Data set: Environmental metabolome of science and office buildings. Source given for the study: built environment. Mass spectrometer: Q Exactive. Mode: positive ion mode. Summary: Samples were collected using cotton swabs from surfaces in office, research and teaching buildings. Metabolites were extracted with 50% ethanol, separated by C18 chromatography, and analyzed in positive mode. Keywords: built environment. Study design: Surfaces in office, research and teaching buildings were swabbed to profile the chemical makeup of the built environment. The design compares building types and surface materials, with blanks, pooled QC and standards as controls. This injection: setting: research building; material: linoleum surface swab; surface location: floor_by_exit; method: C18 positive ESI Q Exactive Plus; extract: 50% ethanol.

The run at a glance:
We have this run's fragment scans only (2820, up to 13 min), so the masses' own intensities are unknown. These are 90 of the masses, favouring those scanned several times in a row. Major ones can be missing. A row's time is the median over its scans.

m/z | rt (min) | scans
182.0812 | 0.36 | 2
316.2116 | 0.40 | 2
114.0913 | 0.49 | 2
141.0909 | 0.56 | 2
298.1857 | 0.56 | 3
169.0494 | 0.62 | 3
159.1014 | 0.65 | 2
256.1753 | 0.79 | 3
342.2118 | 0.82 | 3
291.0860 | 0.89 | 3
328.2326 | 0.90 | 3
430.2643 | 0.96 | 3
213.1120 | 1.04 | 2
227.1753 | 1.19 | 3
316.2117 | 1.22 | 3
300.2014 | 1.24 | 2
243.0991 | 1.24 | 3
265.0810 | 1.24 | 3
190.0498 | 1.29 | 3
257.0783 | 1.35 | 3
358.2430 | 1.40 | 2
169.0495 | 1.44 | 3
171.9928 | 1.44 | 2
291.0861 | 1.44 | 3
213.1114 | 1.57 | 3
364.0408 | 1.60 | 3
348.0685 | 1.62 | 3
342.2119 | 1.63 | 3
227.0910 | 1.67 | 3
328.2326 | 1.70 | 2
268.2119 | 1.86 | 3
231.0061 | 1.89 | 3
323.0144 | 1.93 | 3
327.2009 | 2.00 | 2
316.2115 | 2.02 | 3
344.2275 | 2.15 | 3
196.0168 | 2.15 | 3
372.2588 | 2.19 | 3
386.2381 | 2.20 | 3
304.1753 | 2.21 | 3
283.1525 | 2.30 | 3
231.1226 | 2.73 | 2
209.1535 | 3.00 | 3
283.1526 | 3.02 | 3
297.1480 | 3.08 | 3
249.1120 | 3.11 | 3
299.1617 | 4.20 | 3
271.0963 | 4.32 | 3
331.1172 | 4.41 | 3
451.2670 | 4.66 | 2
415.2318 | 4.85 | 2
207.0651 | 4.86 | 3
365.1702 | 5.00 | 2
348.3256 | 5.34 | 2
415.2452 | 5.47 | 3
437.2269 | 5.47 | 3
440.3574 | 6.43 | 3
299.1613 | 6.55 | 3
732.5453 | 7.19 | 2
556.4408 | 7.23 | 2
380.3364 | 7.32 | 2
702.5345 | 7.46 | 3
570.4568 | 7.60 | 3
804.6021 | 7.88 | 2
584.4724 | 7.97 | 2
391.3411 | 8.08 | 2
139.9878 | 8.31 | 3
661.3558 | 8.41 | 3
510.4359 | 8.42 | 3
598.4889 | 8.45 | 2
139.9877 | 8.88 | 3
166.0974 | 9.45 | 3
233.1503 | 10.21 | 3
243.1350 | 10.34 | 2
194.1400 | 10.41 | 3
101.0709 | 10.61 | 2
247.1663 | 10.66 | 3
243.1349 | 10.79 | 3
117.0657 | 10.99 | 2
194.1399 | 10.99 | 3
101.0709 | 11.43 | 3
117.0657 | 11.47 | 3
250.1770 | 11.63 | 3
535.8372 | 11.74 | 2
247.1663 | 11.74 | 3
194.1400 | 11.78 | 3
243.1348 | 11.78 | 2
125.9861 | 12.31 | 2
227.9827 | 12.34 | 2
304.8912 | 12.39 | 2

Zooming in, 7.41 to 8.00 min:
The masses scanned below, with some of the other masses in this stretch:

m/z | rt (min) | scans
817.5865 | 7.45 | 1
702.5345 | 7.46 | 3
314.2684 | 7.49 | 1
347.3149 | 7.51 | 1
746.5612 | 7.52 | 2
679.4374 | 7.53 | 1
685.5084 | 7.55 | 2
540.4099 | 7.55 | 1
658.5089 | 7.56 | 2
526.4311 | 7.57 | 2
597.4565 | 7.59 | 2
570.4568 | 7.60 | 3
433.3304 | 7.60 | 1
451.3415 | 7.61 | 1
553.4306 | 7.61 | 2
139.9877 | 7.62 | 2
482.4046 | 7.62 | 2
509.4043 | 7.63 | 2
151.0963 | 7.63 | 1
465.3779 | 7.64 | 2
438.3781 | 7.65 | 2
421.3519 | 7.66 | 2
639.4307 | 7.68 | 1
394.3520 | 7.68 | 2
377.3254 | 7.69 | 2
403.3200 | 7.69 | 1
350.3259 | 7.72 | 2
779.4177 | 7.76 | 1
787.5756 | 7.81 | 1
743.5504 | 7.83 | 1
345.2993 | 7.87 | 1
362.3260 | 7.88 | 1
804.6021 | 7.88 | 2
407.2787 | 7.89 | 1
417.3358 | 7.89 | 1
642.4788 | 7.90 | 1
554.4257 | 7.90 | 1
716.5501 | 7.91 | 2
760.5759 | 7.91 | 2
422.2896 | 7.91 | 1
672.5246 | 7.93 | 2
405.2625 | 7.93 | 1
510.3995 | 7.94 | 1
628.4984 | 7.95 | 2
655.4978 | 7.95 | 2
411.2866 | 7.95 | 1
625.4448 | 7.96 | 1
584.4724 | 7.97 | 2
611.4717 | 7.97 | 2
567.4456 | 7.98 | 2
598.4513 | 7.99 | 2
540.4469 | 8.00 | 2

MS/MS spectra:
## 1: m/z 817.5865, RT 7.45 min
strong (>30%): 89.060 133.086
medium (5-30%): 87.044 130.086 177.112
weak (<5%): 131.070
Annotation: [M+H]+ of C41H84O15; a weak lead is CCCCCCCCCCCCCOCCOCCOCCOCCOCCOCCOCCOCCOCCOCCOCCOCCOCCOCCO or something close to it. Estimated probability 0.54.
Peaks: 177.112: C8H17O4+; 133.086: C6H13O3+; 131.070: C6H11O3+; 89.060: C4H9O2+; 87.044: C4H7O2+

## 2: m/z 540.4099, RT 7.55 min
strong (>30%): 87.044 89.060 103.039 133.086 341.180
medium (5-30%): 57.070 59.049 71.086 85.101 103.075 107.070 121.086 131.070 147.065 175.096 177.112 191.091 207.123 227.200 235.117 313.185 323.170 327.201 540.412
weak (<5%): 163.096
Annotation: Likely formula C27H54O9 ([M+NH4]+, ion C27H58NO9+). Estimated probability 0.94. Class: Carboxylic acids and derivatives.
Peaks: 540.412: C27H58NO9+ (precursor); 341.180: C14H29O9+; 327.201: C14H31O8+; 313.185: C13H29O8+; 235.117: C10H19O6+; 227.200: C14H27O2+; 207.123: C9H19O5+; 191.091: C8H15O5+; 177.112: C8H17O4+; 175.096: C8H15O4+; 163.096: C7H15O4+; 147.065: C6H11O4+; 133.086: C6H13O3+; 131.070: C6H11O3+; 121.086: C5H13O3+; 107.070: C4H11O3+; 103.075: C5H11O2+; 103.039: C4H7O3+; 89.060: C4H9O2+; 87.044: C4H7O2+; 85.101: C6H13+; 71.086: C5H11+; 59.049: C3H7O+; 57.070: C4H9+
Possible structures for C27H54O9 [M+NH4]+ (probability): CCCCCCCCCCCCCOCCOCCOCCOCCOCCOCCOCC(=O)O: 0.13; none of these: 0.87

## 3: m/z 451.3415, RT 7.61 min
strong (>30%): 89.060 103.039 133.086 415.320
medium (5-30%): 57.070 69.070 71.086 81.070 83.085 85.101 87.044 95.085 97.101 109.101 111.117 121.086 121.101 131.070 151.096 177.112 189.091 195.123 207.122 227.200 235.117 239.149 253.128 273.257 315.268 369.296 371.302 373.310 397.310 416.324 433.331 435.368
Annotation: Ion formula C27H47O5+; adduct and structure open. Estimated probability 0.93.
Peaks: 433.331: C27H45O4+; 415.320: C27H43O3+; 397.310: C27H41O2+; 373.310: C25H41O2+; 315.268: C22H35O+; 273.257: C20H33+; 227.200: C14H27O2+; 207.122: C9H19O5+; 195.123: C8H19O5+; 189.091: C12H13O2+; 151.096: C6H15O4+; 131.070: C6H11O3+; 121.101: C9H13+; 121.086: C5H13O3+; 111.117: C8H15+; 109.101: C8H13+; 103.039: C4H7O3+; 97.101: C7H13+; 95.085: C7H11+; 87.044: C4H7O2+; 85.101: C6H13+; 83.085: C6H11+; 81.070: C6H9+; 71.086: C5H11+; 69.070: C5H9+; 57.070: C4H9+

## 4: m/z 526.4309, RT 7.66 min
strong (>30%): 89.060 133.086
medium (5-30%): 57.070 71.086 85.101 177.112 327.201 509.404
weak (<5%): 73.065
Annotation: Likely formula C27H56O8 ([M+NH4]+, ion C27H60NO8+). Estimated probability 0.96. Class: Organooxygen compounds.
Peaks: 509.404: C27H57O8+; 327.201: C14H31O8+; 85.101: C6H13+; 73.065: C4H9O+; 71.086: C5H11+; 57.070: C4H9+
Possible structures for C27H56O8 [M+NH4]+ (probability): CCCCCCCCCCCCCOCCOCCOCCOCCOCCOCCOCCO: 0.19; CCCCCCCCCCCC(C)OCCOCCOCCOCCOCCOCCOCCO (in silico): 0.10; none of these: 0.71

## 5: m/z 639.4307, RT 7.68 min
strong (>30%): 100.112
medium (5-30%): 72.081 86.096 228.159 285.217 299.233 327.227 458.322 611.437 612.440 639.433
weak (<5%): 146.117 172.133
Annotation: Likely formula C33H58N4O8 ([M+H]+, ion C33H59N4O8+). Estimated probability 1.00. Class: Peptidomimetics.
Peaks: 639.433: C33H59N4O8+ (precursor); 611.437: C32H59N4O7+; 458.322: C23H44N3O6+; 327.227: C17H31N2O4+; 299.233: C16H31N2O3+; 285.217: C15H29N2O3+; 228.159: C12H22NO3+; 172.133: C9H18NO2+; 146.117: C7H16NO2+; 100.112: C6H14N+; 86.096: C5H12N+; 72.081: C4H10N+

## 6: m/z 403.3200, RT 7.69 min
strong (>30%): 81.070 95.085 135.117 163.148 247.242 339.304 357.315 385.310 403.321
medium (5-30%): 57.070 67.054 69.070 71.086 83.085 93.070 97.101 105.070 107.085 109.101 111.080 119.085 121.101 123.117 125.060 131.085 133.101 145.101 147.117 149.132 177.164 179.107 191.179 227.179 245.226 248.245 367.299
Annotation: Ion formula C26H43O3+; adduct and structure open. Estimated probability 1.00.
Peaks: 403.321: C26H43O3+ (precursor); 385.310: C26H41O2+; 367.299: C26H39O+; 357.315: C25H41O+; 339.304: C25H39+; 247.242: C18H31+; 245.226: C18H29+; 227.179: C17H23+; 191.179: C14H23+; 179.107: C11H15O2+; 177.164: C13H21+; 163.148: C12H19+; 149.132: C11H17+; 147.117: C11H15+; 145.101: C11H13+; 135.117: C10H15+; 133.101: C10H13+; 131.085: C10H11+; 125.060: C7H9O2+; 123.117: C9H15+; 121.101: C9H13+; 119.085: C9H11+; 111.080: C7H11O+; 109.101: C8H13+; 107.085: C8H11+; 105.070: C8H9+; 97.101: C7H13+; 95.085: C7H11+; 93.070: C7H9+; 83.085: C6H11+; 81.070: C6H9+; 71.086: C5H11+; 69.070: C5H9+; 67.054: C5H7+; 57.070: C4H9+

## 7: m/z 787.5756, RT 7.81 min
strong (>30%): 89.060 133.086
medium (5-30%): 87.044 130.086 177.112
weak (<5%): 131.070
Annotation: [M+H]+ of C40H82O14; a weak lead is CCCCCCCCCCCCCCOCCOCCOCCOCCOCCOCCOCCOCCOCCOCCOCCOCCOCCO or something close to it. Estimated probability 0.64. Class: Organooxygen compounds.
Peaks: 177.112: C8H17O4+; 133.086: C6H13O3+; 131.070: C6H11O3+; 89.060: C4H9O2+; 87.044: C4H7O2+

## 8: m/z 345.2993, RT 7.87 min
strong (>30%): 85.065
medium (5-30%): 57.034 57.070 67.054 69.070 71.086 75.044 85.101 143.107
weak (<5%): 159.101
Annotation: Ion formula C20H41O4+; adduct and structure open. Estimated probability 0.95.
Peaks: 159.101: C8H15O3+; 143.107: C8H15O2+; 85.101: C6H13+; 85.065: C5H9O+; 75.044: C3H7O2+; 71.086: C5H11+; 69.070: C5H9+; 67.054: C5H7+; 57.070: C4H9+; 57.034: C3H5O+

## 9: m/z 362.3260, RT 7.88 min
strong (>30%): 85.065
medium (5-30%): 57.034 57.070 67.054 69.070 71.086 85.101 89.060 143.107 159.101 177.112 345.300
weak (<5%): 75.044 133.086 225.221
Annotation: Likely formula C20H40O4 ([M+NH4]+, ion C20H44NO4+). Estimated probability 0.99.
Peaks: 345.300: C20H41O4+; 159.101: C8H15O3+; 143.107: C8H15O2+; 85.101: C6H13+; 85.065: C5H9O+; 75.044: C3H7O2+; 71.086: C5H11+; 69.070: C5H9+; 67.054: C5H7+; 57.070: C4H9+; 57.034: C3H5O+

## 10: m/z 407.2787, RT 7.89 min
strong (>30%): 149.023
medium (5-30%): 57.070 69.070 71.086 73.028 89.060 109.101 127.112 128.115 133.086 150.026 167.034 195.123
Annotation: Likely formula C24H38O5 ([M+H]+, ion C24H39O5+). Estimated probability 0.93.
Peaks: 195.123: C8H19O5+; 167.034: C8H7O4+; 149.023: C8H5O3+; 127.112: C8H15O+; 109.101: C8H13+; 73.028: C3H5O2+; 71.086: C5H11+; 69.070: C5H9+; 57.070: C4H9+

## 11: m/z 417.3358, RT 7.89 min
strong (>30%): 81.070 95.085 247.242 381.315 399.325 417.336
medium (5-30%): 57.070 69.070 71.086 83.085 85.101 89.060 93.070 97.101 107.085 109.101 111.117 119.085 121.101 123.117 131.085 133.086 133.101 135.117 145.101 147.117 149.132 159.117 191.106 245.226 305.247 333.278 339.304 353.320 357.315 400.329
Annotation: Ion formula C27H45O3+; adduct and structure open. Estimated probability 1.00.
Peaks: 417.336: C27H45O3+ (precursor); 399.325: C27H43O2+; 381.315: C27H41O+; 357.315: C25H41O+; 353.320: C26H41+; 339.304: C25H39+; 333.278: C22H37O2+; 305.247: C20H33O2+; 247.242: C18H31+; 245.226: C18H29+; 191.106: C12H15O2+; 159.117: C12H15+; 149.132: C11H17+; 147.117: C11H15+; 145.101: C11H13+; 135.117: C10H15+; 133.101: C10H13+; 131.085: C10H11+; 123.117: C9H15+; 121.101: C9H13+; 119.085: C9H11+; 111.117: C8H15+; 109.101: C8H13+; 107.085: C8H11+; 97.101: C7H13+; 95.085: C7H11+; 93.070: C7H9+; 85.101: C6H13+; 83.085: C6H11+; 81.070: C6H9+; 71.086: C5H11+; 69.070: C5H9+; 57.070: C4H9+

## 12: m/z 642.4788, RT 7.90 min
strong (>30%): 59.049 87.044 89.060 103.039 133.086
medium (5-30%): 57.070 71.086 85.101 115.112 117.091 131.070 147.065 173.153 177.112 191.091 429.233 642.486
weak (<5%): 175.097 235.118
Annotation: Likely formula C32H64O11 ([M+NH4]+, ion C32H68NO11+). Estimated probability 0.95. Class: Carboxylic acids and derivatives.
Peaks: 429.233: C18H37O11+; 235.118: C10H19O6+; 191.091: C8H15O5+; 177.112: C8H17O4+; 175.097: C8H15O4+; 173.153: C10H21O2+; 147.065: C6H11O4+; 133.086: C6H13O3+; 131.070: C6H11O3+; 117.091: C6H13O2+; 115.112: C7H15O+; 103.039: C4H7O3+; 89.060: C4H9O2+; 87.044: C4H7O2+; 85.101: C6H13+; 71.086: C5H11+; 59.049: C3H7O+; 57.070: C4H9+
Possible structures for C32H64O11 [M+NH4]+ (probability): CCCCCCCCCCCCCCOCCOCCOCCOCCOCCOCCOCCOCCOCC(=O)O: 0.18; CCCCCCCCCCOCCOCCOCCOCCOCCOCCOCCOCCOCC(=O)OC(C)(C)C: 0.04; none of these: 0.78

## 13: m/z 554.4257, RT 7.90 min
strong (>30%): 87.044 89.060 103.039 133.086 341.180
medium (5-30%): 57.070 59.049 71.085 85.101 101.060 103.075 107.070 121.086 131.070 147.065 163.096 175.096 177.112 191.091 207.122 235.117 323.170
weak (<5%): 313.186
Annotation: Likely formula C28H56O9 ([M+NH4]+, ion C28H60NO9+). Estimated probability 0.93. Class: Carboxylic acids and derivatives.
Peaks: 341.180: C14H29O9+; 313.186: C13H29O8+; 235.117: C10H19O6+; 207.122: C9H19O5+; 191.091: C8H15O5+; 177.112: C8H17O4+; 175.096: C8H15O4+; 163.096: C7H15O4+; 147.065: C6H11O4+; 133.086: C6H13O3+; 131.070: C6H11O3+; 121.086: C5H13O3+; 107.070: C4H11O3+; 103.075: C5H11O2+; 103.039: C4H7O3+; 101.060: C5H9O2+; 89.060: C4H9O2+; 87.044: C4H7O2+; 85.101: C6H13+; 71.085: C5H11+; 59.049: C3H7O+; 57.070: C4H9+

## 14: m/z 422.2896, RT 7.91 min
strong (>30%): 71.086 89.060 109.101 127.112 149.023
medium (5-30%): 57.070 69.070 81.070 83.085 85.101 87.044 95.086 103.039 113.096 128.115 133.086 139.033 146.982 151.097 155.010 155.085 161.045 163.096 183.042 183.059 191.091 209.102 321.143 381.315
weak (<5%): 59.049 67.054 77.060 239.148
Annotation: Ion formula C24H40NO5+; adduct and structure open. Estimated probability 0.94.
Peaks: 191.091: C8H15O5+; 163.096: C7H15O4+; 155.085: C12H11+; 151.097: C6H15O4+; 149.023: C8H5O3+; 127.112: C8H15O+; 113.096: C7H13O+; 109.101: C8H13+; 103.039: C4H7O3+; 95.086: C7H11+; 87.044: C4H7O2+; 85.101: C6H13+; 83.085: C6H11+; 81.070: C6H9+; 77.060: C3H9O2+; 71.086: C5H11+; 69.070: C5H9+; 67.054: C5H7+; 59.049: C3H7O+; 57.070: C4H9+
Possible structures for C24H36O5 [M+NH4]+ (probability): CCCCC(CC)COC(=O)c1ccccc1C(=O)OCC(CC)CCC(C)=O (in silico): 0.11; none of these: 0.89

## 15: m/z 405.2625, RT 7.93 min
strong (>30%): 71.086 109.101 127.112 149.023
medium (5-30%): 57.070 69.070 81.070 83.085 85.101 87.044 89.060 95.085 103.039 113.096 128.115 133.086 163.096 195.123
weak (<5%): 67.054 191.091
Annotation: Likely formula C24H36O5 ([M+H]+, ion C24H37O5+). Estimated probability 0.94. Class: Benzene and substituted derivatives.
Peaks: 195.123: C8H19O5+; 191.091: C8H15O5+; 163.096: C7H15O4+; 149.023: C8H5O3+; 127.112: C8H15O+; 113.096: C7H13O+; 109.101: C8H13+; 103.039: C4H7O3+; 95.085: C7H11+; 87.044: C4H7O2+; 85.101: C6H13+; 83.085: C6H11+; 81.070: C6H9+; 71.086: C5H11+; 69.070: C5H9+; 67.054: C5H7+; 57.070: C4H9+

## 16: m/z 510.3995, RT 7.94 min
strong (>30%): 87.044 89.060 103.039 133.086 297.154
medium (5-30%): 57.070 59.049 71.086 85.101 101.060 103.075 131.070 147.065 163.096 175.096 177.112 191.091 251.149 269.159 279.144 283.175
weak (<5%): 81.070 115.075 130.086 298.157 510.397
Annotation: Likely formula C26H52O8 ([M+NH4]+, ion C26H56NO8+). Estimated probability 0.92.
Peaks: 510.397: C26H56NO8+ (precursor); 297.154: C12H25O8+; 283.175: C12H27O7+; 279.144: C12H23O7+; 269.159: C11H25O7+; 251.149: C11H23O6+; 191.091: C8H15O5+; 177.112: C8H17O4+; 175.096: C8H15O4+; 163.096: C7H15O4+; 147.065: C6H11O4+; 133.086: C6H13O3+; 131.070: C6H11O3+; 115.075: C6H11O2+; 103.075: C5H11O2+; 103.039: C4H7O3+; 101.060: C5H9O2+; 89.060: C4H9O2+; 87.044: C4H7O2+; 85.101: C6H13+; 81.070: C6H9+; 71.086: C5H11+; 59.049: C3H7O+; 57.070: C4H9+
Possible structures for C26H52O8 [M+NH4]+ (probability): CCCCCCCCCCCCCCOCCOCCOCCOCCOCCOCC(=O)O: 0.13; none of these: 0.87

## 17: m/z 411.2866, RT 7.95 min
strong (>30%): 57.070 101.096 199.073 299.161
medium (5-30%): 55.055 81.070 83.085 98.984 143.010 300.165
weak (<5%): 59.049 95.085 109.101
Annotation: Ion formula C25H40NaO3+; adduct and structure open. Another ion of the same compound would help confirm this. Estimated probability 0.94.
Peaks: 299.161: C17H24NaO3+; 199.073: C11H12NaO2+; 143.010: C7H4NaO2+; 109.101: C8H13+; 101.096: C6H13O+; 95.085: C7H11+; 83.085: C6H11+; 81.070: C6H9+; 59.049: C3H7O+; 57.070: C4H9+; 55.055: C4H7+

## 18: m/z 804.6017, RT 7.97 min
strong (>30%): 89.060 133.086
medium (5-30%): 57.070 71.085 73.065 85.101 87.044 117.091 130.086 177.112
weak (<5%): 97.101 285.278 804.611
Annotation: Elutes with scan 7, and the two masses fit one molecule, C40H82O14, as [M+H]+ there and [M+NH4]+ here. So this ion is probably C40H86NO14+.
Peaks: 804.611: C40H86NO14+ (precursor); 285.278: C18H37O2+; 177.112: C8H17O4+; 133.086: C6H13O3+; 117.091: C6H13O2+; 97.101: C7H13+; 89.060: C4H9O2+; 87.044: C4H7O2+; 85.101: C6H13+; 73.065: C4H9O+; 71.085: C5H11+; 57.070: C4H9+
Possible structures for C40H82O14 [M+NH4]+ (probability): CCCCCCCCCCCCCCOCCOCCOCCOCCOCCOCCOCCOCCOCCOCCOCCOCCOCCO: 0.49; none of these: 0.51

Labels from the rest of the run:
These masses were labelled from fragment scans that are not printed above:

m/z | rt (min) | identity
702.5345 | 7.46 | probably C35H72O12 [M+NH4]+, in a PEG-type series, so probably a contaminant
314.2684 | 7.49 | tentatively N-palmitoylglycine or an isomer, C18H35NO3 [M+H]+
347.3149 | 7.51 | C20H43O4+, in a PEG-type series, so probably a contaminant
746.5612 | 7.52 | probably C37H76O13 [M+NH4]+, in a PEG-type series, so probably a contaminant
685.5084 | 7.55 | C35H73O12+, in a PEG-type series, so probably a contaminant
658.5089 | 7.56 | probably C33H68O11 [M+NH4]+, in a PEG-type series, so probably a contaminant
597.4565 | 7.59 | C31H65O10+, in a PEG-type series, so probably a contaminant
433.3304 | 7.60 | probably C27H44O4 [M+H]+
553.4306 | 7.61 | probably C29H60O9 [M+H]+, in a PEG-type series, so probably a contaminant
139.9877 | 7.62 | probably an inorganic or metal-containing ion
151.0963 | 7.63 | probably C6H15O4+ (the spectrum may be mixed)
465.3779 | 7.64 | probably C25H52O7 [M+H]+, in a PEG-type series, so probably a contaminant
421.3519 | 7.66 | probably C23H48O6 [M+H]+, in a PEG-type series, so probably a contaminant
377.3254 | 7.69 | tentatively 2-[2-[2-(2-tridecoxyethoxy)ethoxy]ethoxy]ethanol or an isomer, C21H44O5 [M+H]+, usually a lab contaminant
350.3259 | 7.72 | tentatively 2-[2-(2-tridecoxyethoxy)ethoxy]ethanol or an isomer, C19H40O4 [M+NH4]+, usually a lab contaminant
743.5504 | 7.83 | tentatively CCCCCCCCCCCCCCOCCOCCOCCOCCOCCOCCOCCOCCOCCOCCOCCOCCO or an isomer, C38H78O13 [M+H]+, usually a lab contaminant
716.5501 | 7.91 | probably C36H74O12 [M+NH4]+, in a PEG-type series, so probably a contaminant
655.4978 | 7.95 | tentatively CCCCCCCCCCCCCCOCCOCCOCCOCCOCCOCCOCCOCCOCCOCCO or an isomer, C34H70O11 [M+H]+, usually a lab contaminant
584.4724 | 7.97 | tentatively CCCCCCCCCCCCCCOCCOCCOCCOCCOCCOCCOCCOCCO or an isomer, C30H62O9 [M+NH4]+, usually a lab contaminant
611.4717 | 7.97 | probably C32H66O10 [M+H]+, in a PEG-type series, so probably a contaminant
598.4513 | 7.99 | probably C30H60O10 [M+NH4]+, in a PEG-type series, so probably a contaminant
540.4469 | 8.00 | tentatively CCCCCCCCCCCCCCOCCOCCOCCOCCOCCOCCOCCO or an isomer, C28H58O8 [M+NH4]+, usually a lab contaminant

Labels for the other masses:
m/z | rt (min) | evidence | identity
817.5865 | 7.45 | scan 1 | tentatively CCCCCCCCCCCCCOCCOCCOCCOCCOCCOCCOCCOCCOCCOCCOCCOCCOCCOCCO or an isomer, C41H84O15 [M+H]+, usually a lab contaminant
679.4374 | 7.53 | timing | probably [M+K]+ of the molecule that gives 658.5089 (C33H68O11), in a PEG-type series, so probably a contaminant
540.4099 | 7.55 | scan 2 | probably C27H54O9 [M+NH4]+
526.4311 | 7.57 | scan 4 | probably C27H56O8 [M+NH4]+, in a PEG-type series, so probably a contaminant
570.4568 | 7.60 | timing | probably [M+NH4]+ of the molecule that gives 553.4306 (C29H60O9), in a PEG-type series, so probably a contaminant
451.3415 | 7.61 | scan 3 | C27H47O5+
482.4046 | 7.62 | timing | probably [M+NH4]+ of the molecule that gives 465.3779 (C25H52O7), in a PEG-type series, so probably a contaminant
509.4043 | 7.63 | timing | probably [M+H]+ of the molecule that gives 526.4311 (C27H56O8), in a PEG-type series, so probably a contaminant
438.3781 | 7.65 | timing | probably [M+NH4]+ of the molecule that gives 421.3519 (C23H48O6), in a PEG-type series, so probably a contaminant
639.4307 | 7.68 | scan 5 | probably C33H58N4O8 [M+H]+
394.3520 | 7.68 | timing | probably [M+NH4]+ of the molecule that gives 377.3254 (C21H44O5), usually a lab contaminant
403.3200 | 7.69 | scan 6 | C26H43O3+
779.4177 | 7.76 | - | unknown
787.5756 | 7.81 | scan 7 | tentatively CCCCCCCCCCCCCCOCCOCCOCCOCCOCCOCCOCCOCCOCCOCCOCCOCCOCCO or an isomer, C40H82O14 [M+H]+, usually a lab contaminant
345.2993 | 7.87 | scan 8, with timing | probably [M+H]+ of the molecule that gives 362.3260 (C20H40O4)
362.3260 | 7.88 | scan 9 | probably C20H40O4 [M+NH4]+
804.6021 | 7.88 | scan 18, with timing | probably [M+NH4]+ of the molecule that gives 787.5756 (C40H82O14), usually a lab contaminant
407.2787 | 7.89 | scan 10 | probably C24H38O5 [M+H]+
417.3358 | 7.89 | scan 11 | C27H45O3+
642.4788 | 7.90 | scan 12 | probably C32H64O11 [M+NH4]+, in a PEG-type series, so probably a contaminant
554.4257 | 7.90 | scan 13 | probably C28H56O9 [M+NH4]+, in a PEG-type series, so probably a contaminant
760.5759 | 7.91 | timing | probably [M+NH4]+ of the molecule that gives 743.5504 (C38H78O13), usually a lab contaminant
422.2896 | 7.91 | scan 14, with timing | probably [M+NH4]+ of the molecule that gives 405.2625 (C24H36O5)
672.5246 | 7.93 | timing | probably [M+NH4]+ of the molecule that gives 655.4978 (C34H70O11), usually a lab contaminant
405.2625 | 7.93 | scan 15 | probably C24H36O5 [M+H]+
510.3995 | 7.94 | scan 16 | probably C26H52O8 [M+NH4]+, in a PEG-type series, so probably a contaminant
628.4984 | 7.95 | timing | probably [M+NH4]+ of the molecule that gives 611.4717 (C32H66O10), in a PEG-type series, so probably a contaminant
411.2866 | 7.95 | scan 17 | probably C25H40NaO3+
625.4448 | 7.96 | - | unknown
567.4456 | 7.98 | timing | probably [M+H]+ of the molecule that gives 584.4724 (tentatively CCCCCCCCCCCCCCOCCOCCOCCOCCOCCOCCOCCOCCO or an isomer), usually a lab contaminant

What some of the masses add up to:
- At 7.56 min, 2 masses probably come from one molecule, C33H68O11, in a PEG-type series, so probably a contaminant: 658.5089 [M+NH4]+ and 679.4374 [M+K]+.
- At 7.57 min, 2 masses probably come from one molecule, C27H56O8, in a PEG-type series, so probably a contaminant: 526.4311 [M+NH4]+ and 509.4043 [M+H]+.
- At 7.61 min, 2 masses probably come from one molecule, C29H60O9, in a PEG-type series, so probably a contaminant: 553.4306 [M+H]+ and 570.4568 [M+NH4]+.
- At 7.64 min, 2 masses probably come from one molecule, C25H52O7, in a PEG-type series, so probably a contaminant: 465.3779 [M+H]+ and 482.4046 [M+NH4]+.
- At 7.66 min, 2 masses probably come from one molecule, C23H48O6, in a PEG-type series, so probably a contaminant: 421.3519 [M+H]+ and 438.3781 [M+NH4]+.
- At 7.69 min, 2 masses probably come from one molecule, tentatively 2-[2-[2-(2-tridecoxyethoxy)ethoxy]ethoxy]ethanol or an isomer (C21H44O5), usually a lab contaminant: 377.3254 [M+H]+ and 394.3520 [M+NH4]+.
- At 7.81 min, 2 masses probably come from one molecule, tentatively CCCCCCCCCCCCCCOCCOCCOCCOCCOCCOCCOCCOCCOCCOCCOCCOCCOCCO or an isomer (C40H82O14), usually a lab contaminant: 787.5756 [M+H]+ and 804.6021 [M+NH4]+.
- At 7.83 min, 2 masses probably come from one molecule, tentatively CCCCCCCCCCCCCCOCCOCCOCCOCCOCCOCCOCCOCCOCCOCCOCCOCCO or an isomer (C38H78O13), usually a lab contaminant: 743.5504 [M+H]+ and 760.5759 [M+NH4]+.
- At 7.88 min, 2 masses probably come from one molecule, C20H40O4: 362.3260 [M+NH4]+ and 345.2993 [M+H]+.
- At 7.93 min, 2 masses probably come from one molecule, C24H36O5: 405.2625 [M+H]+ and 422.2896 [M+NH4]+.
- At 7.95 min, 2 masses probably come from one molecule, tentatively CCCCCCCCCCCCCCOCCOCCOCCOCCOCCOCCOCCOCCOCCOCCO or an isomer (C34H70O11), usually a lab contaminant: 655.4978 [M+H]+ and 672.5246 [M+NH4]+.
- At 7.97 min, 2 masses probably come from one molecule, tentatively CCCCCCCCCCCCCCOCCOCCOCCOCCOCCOCCOCCOCCO or an isomer (C30H62O9), usually a lab contaminant: 584.4724 [M+NH4]+ and 567.4456 [M+H]+.
- At 7.97 min, 2 masses probably come from one molecule, C32H66O10, in a PEG-type series, so probably a contaminant: 611.4717 [M+H]+ and 628.4984 [M+NH4]+.